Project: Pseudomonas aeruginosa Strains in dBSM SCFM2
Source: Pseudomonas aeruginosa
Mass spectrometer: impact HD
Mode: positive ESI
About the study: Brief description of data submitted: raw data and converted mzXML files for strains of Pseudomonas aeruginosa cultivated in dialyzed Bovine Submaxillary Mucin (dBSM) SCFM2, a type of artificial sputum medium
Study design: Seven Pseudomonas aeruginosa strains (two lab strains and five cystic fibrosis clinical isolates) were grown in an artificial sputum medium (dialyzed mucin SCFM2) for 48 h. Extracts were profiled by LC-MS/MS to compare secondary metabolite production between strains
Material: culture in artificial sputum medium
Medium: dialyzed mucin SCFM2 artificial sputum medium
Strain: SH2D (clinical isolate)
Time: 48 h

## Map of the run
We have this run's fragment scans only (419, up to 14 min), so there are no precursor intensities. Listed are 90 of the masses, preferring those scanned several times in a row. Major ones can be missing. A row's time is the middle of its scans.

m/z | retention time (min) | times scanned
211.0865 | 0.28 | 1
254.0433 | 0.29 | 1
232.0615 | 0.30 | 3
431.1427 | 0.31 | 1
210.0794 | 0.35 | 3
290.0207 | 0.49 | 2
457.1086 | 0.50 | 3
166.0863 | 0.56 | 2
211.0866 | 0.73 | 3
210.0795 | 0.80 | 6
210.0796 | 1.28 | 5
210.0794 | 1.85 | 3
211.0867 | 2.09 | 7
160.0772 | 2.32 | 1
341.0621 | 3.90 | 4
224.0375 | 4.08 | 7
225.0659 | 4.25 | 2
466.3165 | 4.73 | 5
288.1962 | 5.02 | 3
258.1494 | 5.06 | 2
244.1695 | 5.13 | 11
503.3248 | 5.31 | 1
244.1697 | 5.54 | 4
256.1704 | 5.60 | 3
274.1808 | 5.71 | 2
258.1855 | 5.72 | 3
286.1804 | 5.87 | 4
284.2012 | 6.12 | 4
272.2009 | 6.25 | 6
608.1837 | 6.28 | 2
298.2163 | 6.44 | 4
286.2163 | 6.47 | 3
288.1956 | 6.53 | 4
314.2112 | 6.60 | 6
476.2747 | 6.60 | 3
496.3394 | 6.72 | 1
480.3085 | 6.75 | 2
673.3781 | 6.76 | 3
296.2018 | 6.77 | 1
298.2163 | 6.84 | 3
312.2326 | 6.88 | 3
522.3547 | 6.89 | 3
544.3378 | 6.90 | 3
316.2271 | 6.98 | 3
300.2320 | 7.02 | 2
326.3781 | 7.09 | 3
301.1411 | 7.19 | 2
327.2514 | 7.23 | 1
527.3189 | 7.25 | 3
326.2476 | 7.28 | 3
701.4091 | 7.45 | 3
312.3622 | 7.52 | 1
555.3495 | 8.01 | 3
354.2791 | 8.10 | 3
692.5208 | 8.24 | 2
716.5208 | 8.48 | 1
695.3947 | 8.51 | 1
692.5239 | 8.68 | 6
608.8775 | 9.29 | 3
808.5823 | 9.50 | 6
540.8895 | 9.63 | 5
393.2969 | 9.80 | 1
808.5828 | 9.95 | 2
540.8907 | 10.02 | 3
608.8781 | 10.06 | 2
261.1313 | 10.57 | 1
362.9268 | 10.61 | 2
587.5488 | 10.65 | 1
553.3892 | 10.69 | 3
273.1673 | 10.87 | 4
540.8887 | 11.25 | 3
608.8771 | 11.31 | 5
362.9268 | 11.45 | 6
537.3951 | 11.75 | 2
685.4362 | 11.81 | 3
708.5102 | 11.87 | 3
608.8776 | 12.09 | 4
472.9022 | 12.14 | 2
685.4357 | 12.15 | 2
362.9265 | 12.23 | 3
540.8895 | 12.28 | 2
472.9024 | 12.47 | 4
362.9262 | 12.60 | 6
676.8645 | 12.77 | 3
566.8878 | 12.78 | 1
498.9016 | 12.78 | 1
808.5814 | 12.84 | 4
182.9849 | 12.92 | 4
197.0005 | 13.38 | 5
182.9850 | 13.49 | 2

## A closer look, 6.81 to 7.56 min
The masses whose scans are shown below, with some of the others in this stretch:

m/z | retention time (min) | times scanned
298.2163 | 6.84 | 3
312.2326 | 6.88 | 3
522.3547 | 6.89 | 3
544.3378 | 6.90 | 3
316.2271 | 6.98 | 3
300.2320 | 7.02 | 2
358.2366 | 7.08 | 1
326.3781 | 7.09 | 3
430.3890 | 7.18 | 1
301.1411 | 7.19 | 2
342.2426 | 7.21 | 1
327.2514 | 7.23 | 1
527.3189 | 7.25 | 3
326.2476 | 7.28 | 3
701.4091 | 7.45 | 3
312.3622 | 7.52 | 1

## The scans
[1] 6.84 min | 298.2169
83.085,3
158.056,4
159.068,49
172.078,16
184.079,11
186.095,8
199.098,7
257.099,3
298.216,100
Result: Ion C20H28NO+, likely [M+H]+ of C20H27NO; structure open. Class: Quinolines and derivatives. A better scan would help confirm this.
Candidates for C20H27NO [M+H]+, with the chance of each: 2-undec-3-enyl-1H-quinolin-4-one, CCCCCCCC=CCCc1cc(=O)c2ccccc2[nH]1 (20%) | 3-ethyl-2-non-2-enyl-1H-quinolin-4-one, CCCCCCC=CCc1[nH]c2ccccc2c(=O)c1CC (6%) | other (74%)
Peak assignments: 298.216 = precursor | 199.098 = C13H13NO+• | 159.068 = C10H9NO+• | 83.085 = C6H11+

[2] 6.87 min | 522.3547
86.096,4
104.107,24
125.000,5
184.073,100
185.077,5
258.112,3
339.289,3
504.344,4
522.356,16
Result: Fragments are those of a lysophosphatidylcholine. Mass fits LPC 18:1, C26H52NO7P, as [M+H]+.
Peak assignments: 522.356 = precursor | 184.073 = C5H15NO4P+ | 125.000 = C2H6O4P+ | 104.107 = C5H14NO+ | 86.096 = C5H12N+

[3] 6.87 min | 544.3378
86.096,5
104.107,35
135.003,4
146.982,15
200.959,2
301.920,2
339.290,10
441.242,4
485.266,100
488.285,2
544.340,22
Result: Comes out with scan 2, and together they fit one molecule, C26H52NO7P, as [M+H]+ there and [M+Na]+ here. So this ion is probably C26H52NNaO7P+.

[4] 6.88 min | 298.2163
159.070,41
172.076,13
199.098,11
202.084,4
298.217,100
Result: The ion is C20H28NO+.

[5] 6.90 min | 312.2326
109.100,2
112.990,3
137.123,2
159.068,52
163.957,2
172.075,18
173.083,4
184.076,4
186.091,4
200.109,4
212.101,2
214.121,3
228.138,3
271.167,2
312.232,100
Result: Ion C21H30NO+, likely [M+H]+ of C21H29NO; structure open.
Candidates for C21H29NO [M+H]+, with the chance of each: 2-(3'-(2'-hexylcyclopropyl)propyl)-4-hydroxyquinoline, CCCCCCC1CC1CCCc1cc(=O)c2ccccc2[nH]1 (8%) | CCCCCCCCCC=CCc1cc(=O)c2ccccc2[nH]1 (in silico) (7%) | other (85%)
Peak assignments: 312.232 = precursor | 228.138 = C15H18NO+ | 186.091 = C12H12NO+ | 184.076 = C12H10NO+ | 172.075 = C11H10NO+ | 159.068 = C10H9NO+•

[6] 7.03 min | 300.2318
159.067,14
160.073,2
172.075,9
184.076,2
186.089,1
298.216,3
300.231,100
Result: [M+H]+ of C20H29NO; a weak lead is 2-Undecyl-4(1H)-quinolinone, CCCCCCCCCCCc1cc(=O)c2ccccc2[nH]1 or something close to it. Class: Quinolines and derivatives.
Peak assignments: 300.231 = precursor | 172.075 = C11H10NO+ | 159.067 = C10H9NO+•

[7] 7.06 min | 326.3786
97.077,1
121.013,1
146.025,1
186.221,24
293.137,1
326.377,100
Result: [M]+ of C22H48N; probably Didecyl-dimethylammonium, CCCCCCCCCC[N+](C)(C)CCCCCCCCCC or a near isomer. Class: Organonitrogen compounds.
Peak assignments: 326.377 = precursor | 186.221 = C12H28N+

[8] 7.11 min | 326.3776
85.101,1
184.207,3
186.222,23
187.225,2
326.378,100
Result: Didecyl-dimethylammonium, CCCCCCCCCC[N+](C)(C)CCCCCCCCCC or a close isomer (C22H48N, [M]+). Class: Organonitrogen compounds.
Peak assignments: 326.378 = precursor | 186.222 = C12H28N+

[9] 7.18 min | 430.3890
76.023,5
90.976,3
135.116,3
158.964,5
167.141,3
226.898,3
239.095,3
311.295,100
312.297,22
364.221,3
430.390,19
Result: Tentative formulas, best first: C25H52NO4+, score 0.41. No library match.

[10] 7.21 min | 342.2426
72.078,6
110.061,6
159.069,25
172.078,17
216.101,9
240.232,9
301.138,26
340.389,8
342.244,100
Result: Tentative composition C22H32NO2+.

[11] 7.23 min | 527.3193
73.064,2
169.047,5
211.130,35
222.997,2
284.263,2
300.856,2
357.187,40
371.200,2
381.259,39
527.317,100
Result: [M+Na]+ of C26H48O9; probably Rha-C10-C10, CCCCCCCC(CC(=O)O)OC(=O)CC(CCCCCCC)OC1OC(C)C(O)C(O)C1O or a near isomer. Class: Fatty Acyls.
Peak assignments: 527.317 = precursor | 357.187 = C16H30NaO7+ | 211.130 = C10H20NaO3+ | 169.047 = C6H10NaO4+

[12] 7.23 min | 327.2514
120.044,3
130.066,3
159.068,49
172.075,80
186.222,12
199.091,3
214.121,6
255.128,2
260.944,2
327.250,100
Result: Ion C22H32NO+, likely [M+H]+ of C22H31NO; structure open. Class: Quinolines and derivatives. The selected precursor is its M+1 isotope peak.

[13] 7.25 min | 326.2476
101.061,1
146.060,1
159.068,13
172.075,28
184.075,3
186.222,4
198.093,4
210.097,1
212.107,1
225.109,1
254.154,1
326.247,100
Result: Ion C22H32NO+, likely [M+H]+ of C22H31NO; structure open. Class: Quinolines and derivatives.
Peak assignments: 326.247 = precursor | 184.075 = C12H10NO+ | 172.075 = C11H10NO+ | 159.068 = C10H9NO+•

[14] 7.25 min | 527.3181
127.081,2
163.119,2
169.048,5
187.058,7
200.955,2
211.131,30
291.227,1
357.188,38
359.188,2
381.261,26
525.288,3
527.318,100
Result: [M+Na]+ of C26H48O9; probably Rha-C10-C10, CCCCCCCC(CC(=O)O)OC(=O)CC(CCCCCCC)OC1OC(C)C(O)C(O)C1O or a near isomer. Class: Fatty Acyls.
Peak assignments: 527.318 = precursor | 381.261 = C20H38NaO5+ | 357.188 = C16H30NaO7+ | 211.131 = C10H20NaO3+ | 187.058 = C6H12NaO5+

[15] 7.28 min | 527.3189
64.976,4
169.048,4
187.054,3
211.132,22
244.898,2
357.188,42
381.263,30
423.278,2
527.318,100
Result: [M+Na]+ of C26H48O9; probably Rha-C10-C10, CCCCCCCC(CC(=O)O)OC(=O)CC(CCCCCCC)OC1OC(C)C(O)C(O)C1O or a near isomer. Class: Fatty Acyls.
Peak assignments: 527.318 = precursor | 381.263 = C22H37O5+ | 357.188 = C16H30NaO7+ | 211.132 = C12H19O3+ | 169.048 = C8H9O4+

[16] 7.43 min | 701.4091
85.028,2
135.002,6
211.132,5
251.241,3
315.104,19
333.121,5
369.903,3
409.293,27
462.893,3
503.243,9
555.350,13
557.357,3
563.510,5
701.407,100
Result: Ion C34H62NaO13+, likely [M+Na]+ of C34H62O13; structure open.
Peak assignments: 701.407 = precursor | 555.350 = C28H52NaO9+ | 503.243 = C22H40NaO11+ | 315.104 = C12H20NaO8+ | 211.132 = C12H19O3+ | 85.028 = C4H5O2+

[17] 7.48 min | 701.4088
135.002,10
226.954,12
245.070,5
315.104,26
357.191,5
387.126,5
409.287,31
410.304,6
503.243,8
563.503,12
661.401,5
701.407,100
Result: Ion C34H62NaO13+, likely [M+Na]+ of C34H62O13; structure open.

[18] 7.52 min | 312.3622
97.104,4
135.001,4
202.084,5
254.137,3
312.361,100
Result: Tentative composition C21H46N+. A better scan would help confirm this.

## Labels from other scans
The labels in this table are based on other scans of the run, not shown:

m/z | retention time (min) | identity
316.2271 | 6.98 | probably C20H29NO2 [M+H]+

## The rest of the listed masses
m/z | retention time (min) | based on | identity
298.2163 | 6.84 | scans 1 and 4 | probably C20H27NO [M+H]+
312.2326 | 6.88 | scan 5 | probably C21H29NO [M+H]+
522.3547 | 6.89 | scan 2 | LPC 18:1, C26H52NO7P [M+H]+
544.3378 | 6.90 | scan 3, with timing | probably [M+Na]+ of the molecule that gives 522.3547 (LPC 18:1)
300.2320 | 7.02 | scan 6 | tentatively 2-Undecyl-4(1H)-quinolinone or an isomer, C20H29NO [M+H]+
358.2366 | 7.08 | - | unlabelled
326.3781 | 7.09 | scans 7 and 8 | likely Didecyl-dimethylammonium or an isomer, C22H48N [M]+, usually a lab contaminant
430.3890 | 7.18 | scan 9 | unlabelled
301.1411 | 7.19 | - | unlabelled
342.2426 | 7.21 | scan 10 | tentatively C22H32NO2+
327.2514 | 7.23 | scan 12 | perhaps an isotope peak of C22H32NO+
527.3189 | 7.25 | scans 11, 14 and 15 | likely Rha-C10-C10 or an isomer, C26H48O9 [M+Na]+
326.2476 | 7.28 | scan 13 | probably C22H31NO [M+H]+
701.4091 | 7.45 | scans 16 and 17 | probably C34H62O13 [M+Na]+
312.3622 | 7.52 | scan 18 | tentatively C21H46N+

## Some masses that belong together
- At 6.89 min, 2 masses probably come from one molecule, LPC 18:1 (C26H52NO7P): 522.3547 [M+H]+ and 544.3378 [M+Na]+.